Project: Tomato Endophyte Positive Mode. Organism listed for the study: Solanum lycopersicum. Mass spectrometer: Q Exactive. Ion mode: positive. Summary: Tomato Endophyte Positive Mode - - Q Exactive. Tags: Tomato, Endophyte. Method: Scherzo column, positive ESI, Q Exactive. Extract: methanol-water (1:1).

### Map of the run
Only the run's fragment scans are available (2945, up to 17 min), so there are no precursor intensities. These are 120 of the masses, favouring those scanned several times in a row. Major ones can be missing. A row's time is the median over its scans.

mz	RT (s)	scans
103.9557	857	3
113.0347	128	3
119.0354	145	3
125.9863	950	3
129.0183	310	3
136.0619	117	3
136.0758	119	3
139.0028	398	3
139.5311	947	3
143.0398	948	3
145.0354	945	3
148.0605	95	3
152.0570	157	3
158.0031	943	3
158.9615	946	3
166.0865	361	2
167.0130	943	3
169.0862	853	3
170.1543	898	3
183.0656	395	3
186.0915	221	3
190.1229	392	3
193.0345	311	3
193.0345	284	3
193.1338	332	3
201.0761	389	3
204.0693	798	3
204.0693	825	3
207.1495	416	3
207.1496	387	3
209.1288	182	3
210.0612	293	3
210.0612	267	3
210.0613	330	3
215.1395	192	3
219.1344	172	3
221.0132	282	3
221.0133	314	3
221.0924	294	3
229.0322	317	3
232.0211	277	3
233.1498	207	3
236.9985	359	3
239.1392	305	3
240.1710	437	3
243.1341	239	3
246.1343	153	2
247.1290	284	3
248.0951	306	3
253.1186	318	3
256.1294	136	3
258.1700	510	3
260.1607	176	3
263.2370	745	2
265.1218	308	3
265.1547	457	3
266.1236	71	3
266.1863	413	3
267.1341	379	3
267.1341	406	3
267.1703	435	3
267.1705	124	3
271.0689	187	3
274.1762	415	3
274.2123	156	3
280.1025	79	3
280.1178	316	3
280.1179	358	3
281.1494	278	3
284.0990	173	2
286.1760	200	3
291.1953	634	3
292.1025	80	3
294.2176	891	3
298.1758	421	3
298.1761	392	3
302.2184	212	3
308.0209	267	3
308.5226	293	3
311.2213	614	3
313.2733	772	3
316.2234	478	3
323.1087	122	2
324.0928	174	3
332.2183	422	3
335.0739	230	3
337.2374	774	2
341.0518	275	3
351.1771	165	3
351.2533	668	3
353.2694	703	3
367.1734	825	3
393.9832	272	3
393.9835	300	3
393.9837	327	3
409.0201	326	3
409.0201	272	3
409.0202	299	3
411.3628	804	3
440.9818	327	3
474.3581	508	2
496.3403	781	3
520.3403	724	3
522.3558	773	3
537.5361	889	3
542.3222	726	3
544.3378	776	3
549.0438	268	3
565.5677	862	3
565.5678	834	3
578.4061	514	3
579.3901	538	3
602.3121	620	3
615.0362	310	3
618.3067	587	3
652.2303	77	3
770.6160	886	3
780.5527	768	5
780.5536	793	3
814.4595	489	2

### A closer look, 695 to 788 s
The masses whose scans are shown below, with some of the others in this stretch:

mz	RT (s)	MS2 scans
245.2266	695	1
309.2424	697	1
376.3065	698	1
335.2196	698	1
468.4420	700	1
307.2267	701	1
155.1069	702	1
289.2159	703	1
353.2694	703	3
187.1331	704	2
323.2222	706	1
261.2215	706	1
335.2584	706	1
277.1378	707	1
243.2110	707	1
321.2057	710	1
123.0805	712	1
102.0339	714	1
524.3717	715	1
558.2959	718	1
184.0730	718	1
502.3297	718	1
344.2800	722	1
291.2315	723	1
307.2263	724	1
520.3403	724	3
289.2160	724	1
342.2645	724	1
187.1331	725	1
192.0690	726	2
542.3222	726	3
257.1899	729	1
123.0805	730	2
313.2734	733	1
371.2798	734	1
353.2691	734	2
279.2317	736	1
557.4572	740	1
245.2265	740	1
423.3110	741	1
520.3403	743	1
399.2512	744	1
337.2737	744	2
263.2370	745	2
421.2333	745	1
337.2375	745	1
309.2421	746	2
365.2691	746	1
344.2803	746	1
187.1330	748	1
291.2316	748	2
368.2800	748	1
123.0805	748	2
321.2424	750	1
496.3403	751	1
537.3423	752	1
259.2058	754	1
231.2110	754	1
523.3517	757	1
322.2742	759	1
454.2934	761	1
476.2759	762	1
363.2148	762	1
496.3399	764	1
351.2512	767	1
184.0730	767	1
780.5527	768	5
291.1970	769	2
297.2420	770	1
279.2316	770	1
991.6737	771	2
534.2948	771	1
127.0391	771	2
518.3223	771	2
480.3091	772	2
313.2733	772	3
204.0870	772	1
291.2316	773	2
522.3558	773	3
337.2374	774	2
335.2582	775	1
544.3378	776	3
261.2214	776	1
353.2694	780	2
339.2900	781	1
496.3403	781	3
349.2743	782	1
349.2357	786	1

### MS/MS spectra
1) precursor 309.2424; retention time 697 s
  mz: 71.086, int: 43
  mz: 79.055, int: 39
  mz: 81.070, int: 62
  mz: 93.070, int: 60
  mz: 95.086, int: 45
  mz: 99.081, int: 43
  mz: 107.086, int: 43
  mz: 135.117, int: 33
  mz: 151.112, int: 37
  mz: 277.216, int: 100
Level 3: related to FA 18:3;O, with +CH2 (+14.0157 Da). Ion C19H33O3+, neutral C19H32O3. Reads as one more CH2 (methylated form or homolog). The link is tentative.
Assigned peaks:
  71.086 C5H11+
  79.055 C6H7+
  81.070 C6H9+
  93.070 C7H9+
  95.086 C7H11+
  99.081 C6H11O+
  107.086 C8H11+
  135.117 C10H15+ (loss of C9H18O3)
  151.112 C10H15O+ (loss of C9H18O2)
  277.216 C18H29O2+ (loss of CH4O)

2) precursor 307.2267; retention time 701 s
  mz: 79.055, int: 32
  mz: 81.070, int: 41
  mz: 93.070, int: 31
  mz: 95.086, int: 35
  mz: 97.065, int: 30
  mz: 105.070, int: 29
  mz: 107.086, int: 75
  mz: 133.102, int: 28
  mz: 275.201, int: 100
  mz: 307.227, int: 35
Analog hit: FA 18:2;O3 | [M+H-2H2O]+ | delta +14.0157 | +CH2. That gives C19H31O3+. Probably one more CH2 (methylated form or homolog); the site is not known.
Assigned peaks:
  79.055 C6H7+
  81.070 C6H9+
  93.070 C7H9+
  95.086 C7H11+
  97.065 C6H9O+
  105.070 C8H9+
  107.086 C8H11+
  133.102 C10H13+ (loss of C9H18O3)
  275.201 C18H27O2+ (loss of CH4O)
  307.227 C19H31O3+ (precursor)

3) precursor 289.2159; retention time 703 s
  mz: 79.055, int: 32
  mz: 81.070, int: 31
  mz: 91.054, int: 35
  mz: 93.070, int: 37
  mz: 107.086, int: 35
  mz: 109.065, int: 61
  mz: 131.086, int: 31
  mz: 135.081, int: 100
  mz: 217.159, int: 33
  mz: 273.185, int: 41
The ion is C19H29O2+. Confidence 1.00.
Assigned peaks:
  79.055 C6H7+
  81.070 C6H9+
  91.054 C7H7+ (loss of C12H22O2)
  93.070 C7H9+ (loss of C12H20O2)
  107.086 C8H11+ (loss of C11H18O2)
  109.065 C7H9O+ (loss of C12H20O)
  131.086 C10H11+ (loss of C9H18O2)
  135.081 C9H11O+ (loss of C10H18O)
  217.159 C15H21O+ (loss of C4H8O)
  273.185 C18H25O2+ (loss of CH4)
Candidates for C19H28O2 [M+H]+, with the chance of each:
  0.19 Normethandrone, CC1(O)CCC2C3CCC4=CC(=O)CCC4C3CCC21C
  0.10 18-Methyl-19-nortestosterone, CCC12CCC3C4CCC(=O)C=C4CCC3C1CCC2O
  0.04 Trestolone, CC1CC2=CC(=O)CCC2C2CCC3(C)C(O)CCC3C12
  0.67 other

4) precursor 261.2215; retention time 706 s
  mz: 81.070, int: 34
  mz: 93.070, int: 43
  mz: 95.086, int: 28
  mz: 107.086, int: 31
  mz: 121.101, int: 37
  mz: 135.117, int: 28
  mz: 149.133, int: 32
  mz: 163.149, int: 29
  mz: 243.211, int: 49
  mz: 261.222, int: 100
The ion is C18H29O+. Confidence 1.00. Likely class: Fatty Acyls.
Assigned peaks:
  81.070 C6H9+ (loss of C12H20O)
  93.070 C7H9+ (loss of C11H20O)
  95.086 C7H11+ (loss of C11H18O)
  107.086 C8H11+ (loss of C10H18O)
  121.101 C9H13+ (loss of C9H16O)
  135.117 C10H15+ (loss of C8H14O)
  149.133 C11H17+ (loss of C7H12O)
  163.149 C12H19+ (loss of C6H10O)
  243.211 C18H27+ (loss of H2O)
  261.222 C18H29O+ (precursor)

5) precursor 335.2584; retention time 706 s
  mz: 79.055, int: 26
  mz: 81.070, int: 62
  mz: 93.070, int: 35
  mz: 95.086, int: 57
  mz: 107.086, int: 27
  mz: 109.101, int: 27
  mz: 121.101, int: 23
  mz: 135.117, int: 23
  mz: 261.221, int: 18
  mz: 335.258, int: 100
The ion is C21H35O3+. Confidence 1.00.
Assigned peaks:
  79.055 C6H7+
  81.070 C6H9+
  93.070 C7H9+
  95.086 C7H11+
  107.086 C8H11+
  109.101 C8H13+
  121.101 C9H13+
  135.117 C10H15+
  261.221 C18H29O+ (loss of C3H6O2)
  335.258 C21H35O3+ (precursor)

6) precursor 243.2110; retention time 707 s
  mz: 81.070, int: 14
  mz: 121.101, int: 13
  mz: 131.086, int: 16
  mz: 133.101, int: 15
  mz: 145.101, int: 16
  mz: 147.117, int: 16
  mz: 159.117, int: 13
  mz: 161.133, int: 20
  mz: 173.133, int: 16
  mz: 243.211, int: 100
The ion is C18H27+. Confidence 1.00.
Assigned peaks:
  81.070 C6H9+ (loss of C12H18)
  121.101 C9H13+ (loss of C9H14)
  131.086 C10H11+ (loss of C8H16)
  133.101 C10H13+ (loss of C8H14)
  145.101 C11H13+ (loss of C7H14)
  147.117 C11H15+ (loss of C7H12)
  159.117 C12H15+ (loss of C6H12)
  161.133 C12H17+ (loss of C6H10)
  173.133 C13H17+ (loss of C5H10)
  243.211 C18H27+ (precursor)

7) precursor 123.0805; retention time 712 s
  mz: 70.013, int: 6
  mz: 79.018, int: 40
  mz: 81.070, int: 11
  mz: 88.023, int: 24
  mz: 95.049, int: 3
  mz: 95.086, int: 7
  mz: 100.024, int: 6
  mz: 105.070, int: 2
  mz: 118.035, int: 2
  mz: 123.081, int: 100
Likely formula C8H10O ([M+H]+, ion C8H11O+). Confidence 1.00.
Assigned peaks:
  79.018 C5H3O+ (loss of C3H8)
  81.070 C6H9+ (loss of C2H2O)
  95.049 C6H7O+ (loss of C2H4)
  95.086 C7H11+ (loss of CO)
  105.070 C8H9+ (loss of H2O)
  123.081 C8H11O+ (precursor)
Candidates for C8H10O [M+H]+, with the chance of each:
  0.13 4-Ethylphenol, CCc1ccc(O)cc1
  0.05 1-Phenylethanol, CC(O)c1ccccc1
  0.04 2-Methylbenzyl alcohol, Cc1ccccc1CO
  0.03 2,6-Xylenol, Cc1cccc(C)c1O
  0.75 other

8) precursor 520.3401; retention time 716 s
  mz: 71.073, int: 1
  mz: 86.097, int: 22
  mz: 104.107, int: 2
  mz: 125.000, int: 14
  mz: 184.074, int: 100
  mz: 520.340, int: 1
[M+H]+ of LPC 18:2, C26H50NO7P (rule-based lipid annotation). Double-bond position and branching are not determined.
Assigned peaks:
  86.097 C5H12N+
  125.000 C2H6O4P+
  184.074 C5H15NO4P+
  520.340 C26H51NO7P+ (precursor)

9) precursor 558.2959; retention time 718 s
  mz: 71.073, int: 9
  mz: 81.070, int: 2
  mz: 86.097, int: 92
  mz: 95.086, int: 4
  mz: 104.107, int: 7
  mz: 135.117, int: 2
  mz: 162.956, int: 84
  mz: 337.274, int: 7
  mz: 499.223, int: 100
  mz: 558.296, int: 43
Likely formula C26H50NO7P ([M+K]+, ion C26H50KNO7P+). Confidence 0.75.
Assigned peaks:
  86.097 C5H12N+
  95.086 C7H11+
  104.107 C5H14NO+
  162.956 C2H5KO4P+
  337.274 C21H37O3+
  499.223 C23H41KO7P+ (loss of C3H9N)
  558.296 C26H50KNO7P+ (precursor)

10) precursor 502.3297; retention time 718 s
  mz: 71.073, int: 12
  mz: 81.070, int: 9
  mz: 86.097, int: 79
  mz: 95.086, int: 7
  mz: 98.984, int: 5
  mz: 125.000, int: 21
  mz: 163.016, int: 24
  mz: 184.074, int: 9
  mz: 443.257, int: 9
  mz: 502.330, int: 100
Likely formula C26H48NO6P ([M+H]+, ion C26H49NO6P+). Confidence 0.73. Likely class: Glycerophospholipids.
Assigned peaks:
  81.070 C6H9+
  86.097 C5H12N+
  95.086 C7H11+
  98.984 H4O4P+
  125.000 C2H6O4P+
  163.016 C5H8O4P+
  184.074 C5H15NO4P+
  443.257 C23H40O6P+ (loss of C3H9N)
  502.330 C26H49NO6P+ (precursor)

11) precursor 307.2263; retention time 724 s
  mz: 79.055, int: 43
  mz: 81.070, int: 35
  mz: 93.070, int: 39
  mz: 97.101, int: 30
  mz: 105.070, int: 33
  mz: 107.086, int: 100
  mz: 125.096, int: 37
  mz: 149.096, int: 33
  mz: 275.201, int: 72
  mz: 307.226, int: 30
The ion is C19H31O3+. Confidence 1.00.
Assigned peaks:
  79.055 C6H7+
  81.070 C6H9+
  93.070 C7H9+
  97.101 C7H13+
  105.070 C8H9+
  107.086 C8H11+
  125.096 C8H13O+ (loss of C11H18O2)
  149.096 C10H13O+ (loss of C9H18O2)
  275.201 C18H27O2+ (loss of CH4O)
  307.226 C19H31O3+ (precursor)

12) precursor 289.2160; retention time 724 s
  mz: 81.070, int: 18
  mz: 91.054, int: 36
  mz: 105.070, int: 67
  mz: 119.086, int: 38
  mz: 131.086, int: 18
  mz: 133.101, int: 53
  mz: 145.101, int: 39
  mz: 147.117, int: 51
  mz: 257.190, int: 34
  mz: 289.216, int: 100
The ion is C19H29O2+. Confidence 1.00.
Assigned peaks:
  81.070 C6H9+
  91.054 C7H7+ (loss of C12H22O2)
  105.070 C8H9+ (loss of C11H20O2)
  119.086 C9H11+ (loss of C10H18O2)
  131.086 C10H11+ (loss of C9H18O2)
  133.101 C10H13+ (loss of C9H16O2)
  145.101 C11H13+ (loss of C8H16O2)
  147.117 C11H15+ (loss of C8H14O2)
  257.190 C18H25O+ (loss of CH4O)
  289.216 C19H29O2+ (precursor)

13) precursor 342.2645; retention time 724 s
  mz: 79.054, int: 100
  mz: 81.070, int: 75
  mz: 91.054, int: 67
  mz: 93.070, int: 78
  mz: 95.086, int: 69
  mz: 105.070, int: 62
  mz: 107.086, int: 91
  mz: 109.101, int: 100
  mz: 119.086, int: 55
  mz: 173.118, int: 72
The ion is C19H36NO4+. Confidence 1.00.
Assigned peaks:
  79.054 C6H7+
  81.070 C6H9+
  91.054 C7H7+
  93.070 C7H9+
  95.086 C7H11+
  105.070 C8H9+
  107.086 C8H11+
  109.101 C8H13+
  119.086 C9H11+
  173.118 C9H17O3+ (loss of C10H19NO)

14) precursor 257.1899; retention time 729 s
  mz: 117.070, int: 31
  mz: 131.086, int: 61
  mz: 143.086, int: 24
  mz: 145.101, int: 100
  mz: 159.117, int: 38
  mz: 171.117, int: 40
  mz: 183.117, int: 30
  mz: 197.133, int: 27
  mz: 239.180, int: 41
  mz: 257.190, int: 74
The ion is C18H25O+. Confidence 1.00.
Assigned peaks:
  117.070 C9H9+ (loss of C9H16O)
  131.086 C10H11+ (loss of C8H14O)
  143.086 C11H11+ (loss of C7H14O)
  145.101 C11H13+ (loss of C7H12O)
  159.117 C12H15+ (loss of C6H10O)
  171.117 C13H15+ (loss of C5H10O)
  183.117 C14H15+ (loss of C4H10O)
  197.133 C15H17+ (loss of C3H8O)
  239.180 C18H23+ (loss of H2O)
  257.190 C18H25O+ (precursor)

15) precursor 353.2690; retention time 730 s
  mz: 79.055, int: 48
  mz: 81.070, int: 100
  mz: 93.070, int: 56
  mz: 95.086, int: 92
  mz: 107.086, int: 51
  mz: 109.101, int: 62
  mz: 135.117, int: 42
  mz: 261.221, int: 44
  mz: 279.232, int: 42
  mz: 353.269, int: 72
The ion is C21H37O4+. Confidence 1.00.
Assigned peaks:
  79.055 C6H7+
  81.070 C6H9+
  93.070 C7H9+
  95.086 C7H11+
  107.086 C8H11+
  109.101 C8H13+
  135.117 C10H15+
  261.221 C18H29O+ (loss of C3H8O3)
  279.232 C18H31O2+ (loss of C3H6O2)
  353.269 C21H37O4+ (precursor)

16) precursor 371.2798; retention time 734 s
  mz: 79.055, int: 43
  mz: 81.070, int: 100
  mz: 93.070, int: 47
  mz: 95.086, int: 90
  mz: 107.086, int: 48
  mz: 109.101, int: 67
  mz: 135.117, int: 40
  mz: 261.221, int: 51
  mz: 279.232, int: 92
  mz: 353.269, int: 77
Tentatively the lipid MG 18:2;O (C21H38O5, [M+H]+). Confidence 0.59.
Assigned peaks:
  79.055 C6H7+
  81.070 C6H9+
  93.070 C7H9+
  95.086 C7H11+
  107.086 C8H11+
  109.101 C8H13+
  135.117 C10H15+
  261.221 C18H29O+
  279.232 C18H31O2+ (loss of C3H8O3)
  353.269 C21H37O4+ (loss of H2O)

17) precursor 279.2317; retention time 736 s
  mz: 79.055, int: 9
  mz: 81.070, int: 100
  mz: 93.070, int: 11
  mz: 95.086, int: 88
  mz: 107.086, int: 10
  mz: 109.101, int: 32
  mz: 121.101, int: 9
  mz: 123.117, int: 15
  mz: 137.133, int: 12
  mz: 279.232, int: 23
C18H30O2, seen as [M+H]+: FA 18:3. Double-bond position and branching are not determined.
Assigned peaks:
  79.055 C6H7+
  81.070 C6H9+ (loss of C12H22O2)
  93.070 C7H9+ (loss of C11H22O2)
  95.086 C7H11+ (loss of C11H20O2)
  107.086 C8H11+ (loss of C10H20O2)
  109.101 C8H13+ (loss of C10H18O2)
  121.101 C9H13+ (loss of C9H18O2)
  123.117 C9H15+ (loss of C9H16O2)
  137.133 C10H17+ (loss of C8H14O2)
  279.232 C18H31O2+ (precursor)

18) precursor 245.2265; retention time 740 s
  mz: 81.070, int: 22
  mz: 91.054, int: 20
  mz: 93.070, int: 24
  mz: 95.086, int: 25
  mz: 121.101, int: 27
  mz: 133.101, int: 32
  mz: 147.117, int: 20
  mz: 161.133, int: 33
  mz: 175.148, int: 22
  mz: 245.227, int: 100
The ion is C18H29+. Confidence 1.00.
Assigned peaks:
  81.070 C6H9+ (loss of C12H20)
  91.054 C7H7+ (loss of C11H22)
  93.070 C7H9+ (loss of C11H20)
  95.086 C7H11+ (loss of C11H18)
  121.101 C9H13+ (loss of C9H16)
  133.101 C10H13+ (loss of C8H16)
  147.117 C11H15+ (loss of C7H14)
  161.133 C12H17+ (loss of C6H12)
  175.148 C13H19+ (loss of C5H10)
  245.227 C18H29+ (precursor)

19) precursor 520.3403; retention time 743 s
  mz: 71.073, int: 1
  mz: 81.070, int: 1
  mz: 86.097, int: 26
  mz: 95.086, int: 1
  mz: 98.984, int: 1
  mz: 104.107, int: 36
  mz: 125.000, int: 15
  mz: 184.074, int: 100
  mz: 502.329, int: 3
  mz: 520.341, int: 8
Level 3: LPC 18:2 | C26H50NO7P | [M+H]+. Double-bond position and branching are not determined.
Assigned peaks:
  86.097 C5H12N+
  104.107 C5H14NO+
  125.000 C2H6O4P+
  184.074 C5H15NO4P+
  520.341 C26H51NO7P+ (precursor)

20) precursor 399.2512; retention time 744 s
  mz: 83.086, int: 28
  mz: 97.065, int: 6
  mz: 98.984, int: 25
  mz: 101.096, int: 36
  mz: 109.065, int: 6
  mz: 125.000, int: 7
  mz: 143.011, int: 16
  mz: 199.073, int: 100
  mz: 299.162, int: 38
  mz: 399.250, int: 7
[M+H]+ of C18H39O7P. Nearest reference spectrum Tri(butoxyethyl)phosphate, CCCCOCCOP(=O)(OCCOCCCC)OCCOCCCC; the fit is partial, so an isomer is as likely.
Assigned peaks:
  83.086 C6H11+
  98.984 H4O4P+
  101.096 C6H13O+
  125.000 C2H6O4P+
  143.011 C2H8O5P+
  199.073 C6H16O5P+
  299.162 C12H28O6P+ (loss of C6H12O)
  399.250 C18H40O7P+ (precursor)

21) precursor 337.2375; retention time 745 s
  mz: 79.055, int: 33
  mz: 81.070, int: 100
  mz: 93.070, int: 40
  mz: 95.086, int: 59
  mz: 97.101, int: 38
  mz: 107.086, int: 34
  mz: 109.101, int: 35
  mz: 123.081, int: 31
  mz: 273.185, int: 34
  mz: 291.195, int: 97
The ion is C20H33O4+. Confidence 1.00.
Assigned peaks:
  79.055 C6H7+
  81.070 C6H9+
  93.070 C7H9+
  95.086 C7H11+
  97.101 C7H13+
  107.086 C8H11+
  109.101 C8H13+
  123.081 C8H11O+
  273.185 C18H25O2+
  291.195 C18H27O3+ (loss of C2H6O)

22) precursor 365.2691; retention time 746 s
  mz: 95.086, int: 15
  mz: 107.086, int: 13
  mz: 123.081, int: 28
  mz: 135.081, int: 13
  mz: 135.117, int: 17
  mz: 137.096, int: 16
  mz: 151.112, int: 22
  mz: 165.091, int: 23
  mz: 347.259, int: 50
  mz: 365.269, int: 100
The ion is C22H37O4+. Confidence 0.99.
Assigned peaks:
  95.086 C7H11+
  107.086 C8H11+
  123.081 C8H11O+
  135.081 C9H11O+
  135.117 C10H15+
  137.096 C9H13O+
  151.112 C10H15O+
  165.091 C10H13O2+
  347.259 C22H35O3+ (loss of H2O)
  365.269 C22H37O4+ (precursor)

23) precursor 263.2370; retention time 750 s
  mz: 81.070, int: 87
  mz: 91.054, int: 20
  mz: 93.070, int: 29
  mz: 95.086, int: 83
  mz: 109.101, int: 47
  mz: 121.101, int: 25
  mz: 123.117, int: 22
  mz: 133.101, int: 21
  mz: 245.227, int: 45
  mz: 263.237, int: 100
The ion is C18H31O+. Confidence 1.00.
Assigned peaks:
  81.070 C6H9+ (loss of C12H22O)
  91.054 C7H7+ (loss of C11H24O)
  93.070 C7H9+ (loss of C11H22O)
  95.086 C7H11+ (loss of C11H20O)
  109.101 C8H13+ (loss of C10H18O)
  121.101 C9H13+ (loss of C9H18O)
  123.117 C9H15+ (loss of C9H16O)
  133.101 C10H13+ (loss of C8H18O)
  245.227 C18H29+ (loss of H2O)
  263.237 C18H31O+ (precursor)

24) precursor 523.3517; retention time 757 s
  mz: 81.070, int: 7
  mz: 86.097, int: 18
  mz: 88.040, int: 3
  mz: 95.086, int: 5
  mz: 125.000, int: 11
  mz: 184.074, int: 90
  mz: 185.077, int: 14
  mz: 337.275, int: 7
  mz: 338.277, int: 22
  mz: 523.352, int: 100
Low-mass fragments fit 95.086 C7H11+, 86.097 C5H12N+, 81.070 C6H9+.

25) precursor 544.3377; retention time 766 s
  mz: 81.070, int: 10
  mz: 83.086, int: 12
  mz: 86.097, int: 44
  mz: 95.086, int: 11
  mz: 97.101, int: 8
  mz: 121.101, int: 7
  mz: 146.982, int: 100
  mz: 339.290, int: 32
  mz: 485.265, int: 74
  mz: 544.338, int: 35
Likely the lipid LPC 18:1 (C26H52NO7P, [M+Na]+). Confidence 0.89.
Assigned peaks:
  81.070 C6H9+
  83.086 C6H11+
  86.097 C5H12N+
  95.086 C7H11+
  97.101 C7H13+
  121.101 C9H13+
  146.982 C2H5NaO4P+
  339.290 C21H39O3+
  485.265 C23H43NaO7P+ (loss of C3H9N)
  544.338 C26H52NNaO7P+ (precursor)

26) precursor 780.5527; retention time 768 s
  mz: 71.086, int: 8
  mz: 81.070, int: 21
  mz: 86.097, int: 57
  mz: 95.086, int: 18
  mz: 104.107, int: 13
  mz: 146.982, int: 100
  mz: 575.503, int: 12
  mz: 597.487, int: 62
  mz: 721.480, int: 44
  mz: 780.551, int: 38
Likely formula C42H80NO8P ([M+Na]+, ion C42H80NNaO8P+). Confidence 0.88. Likely class: Glycerophospholipids.
Assigned peaks:
  71.086 C5H11+
  81.070 C6H9+
  86.097 C5H12N+
  95.086 C7H11+
  104.107 C5H14NO+
  146.982 C2H5NaO4P+
  721.480 C39H71NaO8P+ (loss of C3H9N)
  780.551 C42H80NNaO8P+ (precursor)

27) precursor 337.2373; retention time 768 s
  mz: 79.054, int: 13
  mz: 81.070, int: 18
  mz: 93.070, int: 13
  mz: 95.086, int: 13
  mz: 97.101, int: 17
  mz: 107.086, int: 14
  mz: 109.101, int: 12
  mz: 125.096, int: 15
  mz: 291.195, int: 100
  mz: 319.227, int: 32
Tentatively the lipid FA 18:4;O2 ethyl ester (C20H32O4, [M+H]+). Confidence 0.62.
Assigned peaks:
  79.054 C6H7+
  81.070 C6H9+
  93.070 C7H9+
  95.086 C7H11+
  97.101 C7H13+
  107.086 C8H11+
  109.101 C8H13+
  125.096 C8H13O+
  291.195 C18H27O3+ (loss of C2H6O)
  319.227 C20H31O3+ (loss of H2O)

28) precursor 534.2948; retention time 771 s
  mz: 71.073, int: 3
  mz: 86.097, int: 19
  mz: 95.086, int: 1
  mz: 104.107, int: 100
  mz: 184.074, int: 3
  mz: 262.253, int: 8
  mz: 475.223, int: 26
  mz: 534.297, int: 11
Likely the lipid LPC 16:0 (C24H50NO7P, [M+K]+). Confidence 0.82.
Assigned peaks:
  86.097 C5H12N+
  104.107 C5H14NO+
  262.253 C18H32N+
  475.223 C21H41KO7P+ (loss of C3H9N)
  534.297 C24H50KNO7P+ (precursor)

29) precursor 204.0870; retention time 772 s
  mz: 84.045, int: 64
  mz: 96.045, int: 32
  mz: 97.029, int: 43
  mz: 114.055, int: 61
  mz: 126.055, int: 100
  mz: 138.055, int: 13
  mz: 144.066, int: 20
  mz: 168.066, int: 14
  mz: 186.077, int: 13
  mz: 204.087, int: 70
The ion is C8H14NO5+. Confidence 1.00. Likely class: Organooxygen compounds.
Assigned peaks:
  84.045 C4H6NO+ (loss of C4H8O4)
  96.045 C5H6NO+ (loss of C3H8O4)
  97.029 C5H5O2+ (loss of C3H9NO3)
  114.055 C5H8NO2+ (loss of C3H6O3)
  126.055 C6H8NO2+ (loss of C2H6O3)
  138.055 C7H8NO2+
  144.066 C6H10NO3+ (loss of C2H4O2)
  168.066 C8H10NO3+ (loss of 2 H2O)
  186.077 C8H12NO4+ (loss of H2O)
  204.087 C8H14NO5+ (precursor)

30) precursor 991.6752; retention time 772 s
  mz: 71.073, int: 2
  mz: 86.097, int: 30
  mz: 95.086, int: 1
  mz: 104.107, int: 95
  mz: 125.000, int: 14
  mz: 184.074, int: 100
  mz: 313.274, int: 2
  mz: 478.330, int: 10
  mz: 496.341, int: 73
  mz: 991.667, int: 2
Comes out with scan 28, and together they fit one molecule, C24H50NO7P, as [M+K]+ there and [2M+H]+ here. That would make the ion C48H101N2O14P2+.
Assigned peaks:
  86.097 C5H12N+
  104.107 C5H14NO+
  125.000 C2H6O4P+
  184.074 C5H15NO4P+
  496.341 C24H51NO7P+
  991.667 C48H101N2O14P2+ (precursor)

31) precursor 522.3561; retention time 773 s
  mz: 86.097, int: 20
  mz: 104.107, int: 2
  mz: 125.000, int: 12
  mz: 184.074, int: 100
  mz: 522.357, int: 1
Comes out with scan 25, and the two masses fit one molecule, C26H52NO7P, as [M+Na]+ there and [M+H]+ here. The ion is then C26H53NO7P+.
Assigned peaks:
  86.097 C5H12N+
  125.000 C2H6O4P+
  184.074 C5H15NO4P+
  522.357 C26H53NO7P+ (precursor)

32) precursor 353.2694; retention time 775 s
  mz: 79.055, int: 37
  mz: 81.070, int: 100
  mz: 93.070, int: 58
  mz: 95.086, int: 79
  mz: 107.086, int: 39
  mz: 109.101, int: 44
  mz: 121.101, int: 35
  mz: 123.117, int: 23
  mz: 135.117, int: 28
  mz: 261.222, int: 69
Tentatively the lipid MG 18:3 (C21H36O4, [M+H]+). Confidence 0.57.
Assigned peaks:
  79.055 C6H7+
  81.070 C6H9+
  93.070 C7H9+
  95.086 C7H11+
  107.086 C8H11+
  109.101 C8H13+
  121.101 C9H13+
  123.117 C9H15+
  135.117 C10H15+
  261.222 C18H29O+ (loss of C3H8O3)

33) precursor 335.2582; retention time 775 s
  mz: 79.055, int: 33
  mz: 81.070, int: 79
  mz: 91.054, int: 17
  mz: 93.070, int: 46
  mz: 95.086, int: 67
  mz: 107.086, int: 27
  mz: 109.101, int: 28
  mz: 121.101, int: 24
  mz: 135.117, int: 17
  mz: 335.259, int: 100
Elutes with scan 32, and the two masses fit one molecule, C21H36O4, as [M+H]+ there and [M+H-H2O]+ here. So this ion is probably C21H35O3+.
Assigned peaks:
  79.055 C6H7+
  81.070 C6H9+
  91.054 C7H7+
  93.070 C7H9+
  95.086 C7H11+
  107.086 C8H11+
  109.101 C8H13+
  121.101 C9H13+
  135.117 C10H15+
  335.259 C21H35O3+ (precursor)

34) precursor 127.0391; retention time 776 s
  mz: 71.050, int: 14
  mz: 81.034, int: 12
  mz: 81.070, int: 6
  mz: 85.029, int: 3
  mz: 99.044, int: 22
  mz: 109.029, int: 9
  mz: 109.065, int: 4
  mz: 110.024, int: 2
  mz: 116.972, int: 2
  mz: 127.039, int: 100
The ion is C6H7O3+. Confidence 1.00.
Assigned peaks:
  71.050 C4H7O+ (loss of C2O2)
  81.034 C5H5O+ (loss of CH2O2)
  85.029 C4H5O2+ (loss of C2H2O)
  99.044 C5H7O2+ (loss of CO)
  109.029 C6H5O2+ (loss of H2O)
  127.039 C6H7O3+ (precursor)

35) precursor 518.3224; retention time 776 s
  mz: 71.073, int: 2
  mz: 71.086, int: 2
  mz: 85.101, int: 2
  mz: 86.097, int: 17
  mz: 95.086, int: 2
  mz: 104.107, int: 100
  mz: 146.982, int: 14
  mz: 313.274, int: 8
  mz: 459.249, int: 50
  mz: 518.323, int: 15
Comes out with scan 28, and the two masses fit one molecule, C24H50NO7P, as [M+K]+ there and [M+Na]+ here. [M+Na]+ of LPC 16:0, C24H50NO7P; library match, given at the level the spectrum supports.
Assigned peaks:
  85.101 C6H13+
  86.097 C5H12N+
  95.086 C7H11+
  104.107 C5H14NO+
  146.982 C2H5NaO4P+
  313.274 C19H37O3+
  459.249 C21H41NaO7P+ (loss of C3H9N)
  518.323 C24H50NNaO7P+ (precursor)

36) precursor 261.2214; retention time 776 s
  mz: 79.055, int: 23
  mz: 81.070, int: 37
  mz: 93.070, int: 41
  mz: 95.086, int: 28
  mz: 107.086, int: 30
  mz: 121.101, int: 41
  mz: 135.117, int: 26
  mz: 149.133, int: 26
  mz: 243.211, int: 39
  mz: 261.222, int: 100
The ion is C18H29O+. Confidence 1.00.
Assigned peaks:
  79.055 C6H7+ (loss of C12H22O)
  81.070 C6H9+ (loss of C12H20O)
  93.070 C7H9+ (loss of C11H20O)
  95.086 C7H11+ (loss of C11H18O)
  107.086 C8H11+ (loss of C10H18O)
  121.101 C9H13+ (loss of C9H16O)
  135.117 C10H15+ (loss of C8H14O)
  149.133 C11H17+ (loss of C7H12O)
  243.211 C18H27+ (loss of H2O)
  261.222 C18H29O+ (precursor)

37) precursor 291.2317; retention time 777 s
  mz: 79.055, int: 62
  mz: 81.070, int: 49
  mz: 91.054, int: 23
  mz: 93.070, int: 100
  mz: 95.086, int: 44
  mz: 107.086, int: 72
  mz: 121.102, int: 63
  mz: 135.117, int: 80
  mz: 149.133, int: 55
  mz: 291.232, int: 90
The ion is C19H31O2+. Confidence 1.00. Likely class: Fatty Acyls.
Assigned peaks:
  79.055 C6H7+
  81.070 C6H9+
  91.054 C7H7+
  93.070 C7H9+ (loss of C12H22O2)
  95.086 C7H11+ (loss of C12H20O2)
  107.086 C8H11+ (loss of C11H20O2)
  121.102 C9H13+ (loss of C10H18O2)
  135.117 C10H15+ (loss of C9H16O2)
  149.133 C11H17+ (loss of C8H14O2)
  291.232 C19H31O2+ (precursor)

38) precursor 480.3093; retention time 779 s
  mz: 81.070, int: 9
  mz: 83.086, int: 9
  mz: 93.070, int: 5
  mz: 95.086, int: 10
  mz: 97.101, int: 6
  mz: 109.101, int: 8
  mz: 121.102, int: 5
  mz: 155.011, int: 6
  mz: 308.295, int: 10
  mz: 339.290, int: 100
Lipid: LPE 18:1 (C23H46NO7P, [M+H]+).
Assigned peaks:
  81.070 C6H9+
  83.086 C6H11+
  93.070 C7H9+
  95.086 C7H11+
  97.101 C7H13+
  109.101 C8H13+
  121.102 C9H13+
  155.011 C3H8O5P+
  308.295 C20H38NO+ (loss of C3H9O6P)
  339.290 C21H39O3+ (loss of C2H8NO4P)

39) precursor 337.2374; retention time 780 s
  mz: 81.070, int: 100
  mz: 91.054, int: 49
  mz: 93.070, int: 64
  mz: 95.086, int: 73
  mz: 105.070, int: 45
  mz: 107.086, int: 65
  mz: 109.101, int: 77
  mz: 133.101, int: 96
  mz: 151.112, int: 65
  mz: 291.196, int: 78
The ion is C20H33O4+. Confidence 1.00.
Assigned peaks:
  81.070 C6H9+
  91.054 C7H7+
  93.070 C7H9+
  95.086 C7H11+
  105.070 C8H9+
  107.086 C8H11+
  109.101 C8H13+
  133.101 C10H13+
  151.112 C10H15O+ (loss of C10H18O3)
  291.196 C18H27O3+ (loss of C2H6O)

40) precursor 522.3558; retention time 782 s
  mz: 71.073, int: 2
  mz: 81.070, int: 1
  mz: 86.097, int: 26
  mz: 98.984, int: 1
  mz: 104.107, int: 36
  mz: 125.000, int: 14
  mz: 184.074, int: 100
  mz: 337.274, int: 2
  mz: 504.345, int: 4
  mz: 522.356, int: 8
This mass peaks at the same time as that of scan 25, and together they fit one molecule, C26H52NO7P, as [M+Na]+ there and [M+H]+ here. [M+H]+ of LPC 18:1, C26H52NO7P (rule-based lipid annotation).
Assigned peaks:
  86.097 C5H12N+
  104.107 C5H14NO+
  125.000 C2H6O4P+
  184.074 C5H15NO4P+
  522.356 C26H53NO7P+ (precursor)

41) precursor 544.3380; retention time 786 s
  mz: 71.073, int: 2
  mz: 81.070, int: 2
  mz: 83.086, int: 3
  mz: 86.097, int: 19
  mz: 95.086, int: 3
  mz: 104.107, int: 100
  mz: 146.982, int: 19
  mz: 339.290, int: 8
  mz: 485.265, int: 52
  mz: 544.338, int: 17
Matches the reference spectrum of LPC 18:1: C26H52NO7P, ion [M+Na]+. Double-bond position and branching are not determined.
Assigned peaks:
  81.070 C6H9+
  83.086 C6H11+
  86.097 C5H12N+
  95.086 C7H11+
  104.107 C5H14NO+
  146.982 C2H5NaO4P+
  339.290 C21H39O3+
  485.265 C23H43NaO7P+ (loss of C3H9N)
  544.338 C26H52NNaO7P+ (precursor)

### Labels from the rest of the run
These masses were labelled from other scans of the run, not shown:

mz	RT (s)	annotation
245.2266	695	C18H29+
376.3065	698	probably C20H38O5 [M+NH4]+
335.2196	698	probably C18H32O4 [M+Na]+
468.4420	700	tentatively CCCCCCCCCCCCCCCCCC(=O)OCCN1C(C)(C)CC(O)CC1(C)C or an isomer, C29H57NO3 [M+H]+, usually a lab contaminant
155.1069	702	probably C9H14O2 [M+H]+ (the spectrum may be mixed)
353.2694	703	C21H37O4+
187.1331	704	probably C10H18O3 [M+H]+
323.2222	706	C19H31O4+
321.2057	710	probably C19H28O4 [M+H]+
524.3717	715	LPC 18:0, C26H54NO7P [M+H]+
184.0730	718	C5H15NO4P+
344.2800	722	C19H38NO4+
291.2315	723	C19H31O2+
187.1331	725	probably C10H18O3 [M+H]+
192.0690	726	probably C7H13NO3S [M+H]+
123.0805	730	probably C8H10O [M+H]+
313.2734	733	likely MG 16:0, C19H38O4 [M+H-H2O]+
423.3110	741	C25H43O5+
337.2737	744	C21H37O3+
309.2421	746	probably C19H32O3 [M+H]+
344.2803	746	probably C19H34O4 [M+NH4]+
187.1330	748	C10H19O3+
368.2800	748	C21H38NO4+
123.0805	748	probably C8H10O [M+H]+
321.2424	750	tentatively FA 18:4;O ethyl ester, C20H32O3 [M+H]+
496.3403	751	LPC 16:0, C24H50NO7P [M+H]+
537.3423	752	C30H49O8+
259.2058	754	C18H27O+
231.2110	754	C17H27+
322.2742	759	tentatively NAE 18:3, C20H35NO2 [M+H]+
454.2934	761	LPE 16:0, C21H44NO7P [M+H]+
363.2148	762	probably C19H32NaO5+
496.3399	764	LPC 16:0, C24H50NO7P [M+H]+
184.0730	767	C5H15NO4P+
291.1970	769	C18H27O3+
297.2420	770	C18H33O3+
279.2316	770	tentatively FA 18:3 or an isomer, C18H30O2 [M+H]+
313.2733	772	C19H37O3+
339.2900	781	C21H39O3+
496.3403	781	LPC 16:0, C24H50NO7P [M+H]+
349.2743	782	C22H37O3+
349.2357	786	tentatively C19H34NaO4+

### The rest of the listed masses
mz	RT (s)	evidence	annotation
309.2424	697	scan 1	C19H33O3+
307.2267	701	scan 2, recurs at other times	C19H31O3+ (perhaps background, or a peak's tail)
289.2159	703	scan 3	C19H29O2+
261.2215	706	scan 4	C18H29O+
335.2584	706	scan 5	C21H35O3+
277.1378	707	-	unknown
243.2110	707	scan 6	C18H27+
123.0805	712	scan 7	probably C8H10O [M+H]+
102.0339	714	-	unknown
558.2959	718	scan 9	probably C26H50NO7P [M+K]+
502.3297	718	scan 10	probably C26H48NO6P [M+H]+
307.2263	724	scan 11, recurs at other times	C19H31O3+ (perhaps background, or a peak's tail)
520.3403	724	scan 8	LPC 18:2, C26H50NO7P [M+H]+
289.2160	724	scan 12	C19H29O2+
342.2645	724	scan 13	C19H36NO4+
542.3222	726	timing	probably [M+Na]+ of the molecule that gives 520.3403 (LPC 18:2)
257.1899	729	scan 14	C18H25O+
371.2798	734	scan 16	tentatively MG 18:2;O, C21H38O5 [M+H]+
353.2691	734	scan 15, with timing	probably [M+H-H2O]+ of the molecule that gives 371.2798 (tentatively MG 18:2;O)
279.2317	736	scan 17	putatively FA 18:3, C18H30O2 [M+H]+
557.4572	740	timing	probably [2M+H]+ of the molecule that gives 279.2317 (putatively FA 18:3)
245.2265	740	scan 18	C18H29+
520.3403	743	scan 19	LPC 18:2, C26H50NO7P [M+H]+
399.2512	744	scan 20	tentatively Tri(butoxyethyl)phosphate or an isomer, C18H39O7P [M+H]+, usually a lab contaminant
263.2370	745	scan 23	C18H31O+
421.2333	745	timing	probably [M+Na]+ of the molecule that gives 399.2512 (tentatively Tri(butoxyethyl)phosphate or an isomer), usually a lab contaminant
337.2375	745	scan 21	C20H33O4+
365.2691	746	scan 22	C22H37O4+
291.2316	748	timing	probably [M+H-H2O]+ of the molecule that gives 309.2421 (C19H32O3)
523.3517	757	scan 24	unknown
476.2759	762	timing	probably [M+Na]+ of the molecule that gives 454.2934 (LPE 16:0)
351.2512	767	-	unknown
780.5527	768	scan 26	probably C42H80NO8P [M+Na]+
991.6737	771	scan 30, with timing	probably [2M+H]+ of the molecule that gives 518.3223 (putatively LPC 16:0)
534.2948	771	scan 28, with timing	probably [M+K]+ of the molecule that gives 518.3223 (putatively LPC 16:0)
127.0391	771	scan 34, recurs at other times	C6H7O3+ (perhaps background, or a peak's tail)
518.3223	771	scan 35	putatively LPC 16:0, C24H50NO7P [M+Na]+
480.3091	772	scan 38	LPE 18:1, C23H46NO7P [M+H]+
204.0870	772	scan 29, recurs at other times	C8H14NO5+ (perhaps background, or a peak's tail)
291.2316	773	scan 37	C19H31O2+
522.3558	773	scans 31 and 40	LPC 18:1, C26H52NO7P [M+H]+
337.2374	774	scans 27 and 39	tentatively FA 18:4;O2 ethyl ester, C20H32O4 [M+H]+
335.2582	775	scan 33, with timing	probably [M+H-H2O]+ of the molecule that gives 353.2694 (tentatively MG 18:3)
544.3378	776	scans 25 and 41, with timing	probably [M+Na]+ of the molecule that gives 522.3558 (LPC 18:1)
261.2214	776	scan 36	C18H29O+
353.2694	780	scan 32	tentatively MG 18:3, C21H36O4 [M+H]+

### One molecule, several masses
- At 724 s, 2 masses probably come from one molecule, LPC 18:2 (C26H50NO7P): 520.3403 [M+H]+ and 542.3222 [M+Na]+.
- At 734 s, 2 masses probably come from one molecule, tentatively MG 18:2;O (C21H38O5): 371.2798 [M+H]+ and 353.2691 [M+H-H2O]+.
- At 736 s, 2 masses probably come from one molecule, putatively FA 18:3 (C18H30O2): 279.2317 [M+H]+ and 557.4572 [2M+H]+.
- At 744 s, 2 masses probably come from one molecule, tentatively Tri(butoxyethyl)phosphate or an isomer (C18H39O7P), usually a lab contaminant: 399.2512 [M+H]+ and 421.2333 [M+Na]+.
- At 746 s, 2 masses probably come from one molecule, C19H32O3: 309.2421 [M+H]+ and 291.2316 [M+H-H2O]+.
- At 761 s, 2 masses probably come from one molecule, LPE 16:0 (C21H44NO7P): 454.2934 [M+H]+ and 476.2759 [M+Na]+.
- At 771 s, 3 masses probably come from one molecule, putatively LPC 16:0 (C24H50NO7P): 518.3223 [M+Na]+, 534.2948 [M+K]+ and 991.6737 [2M+H]+.
- At 773 s, 2 masses probably come from one molecule, LPC 18:1 (C26H52NO7P): 522.3558 [M+H]+ and 544.3378 [M+Na]+.
- At 780 s, 2 masses probably come from one molecule, tentatively MG 18:3 (C21H36O4): 353.2694 [M+H]+ and 335.2582 [M+H-H2O]+.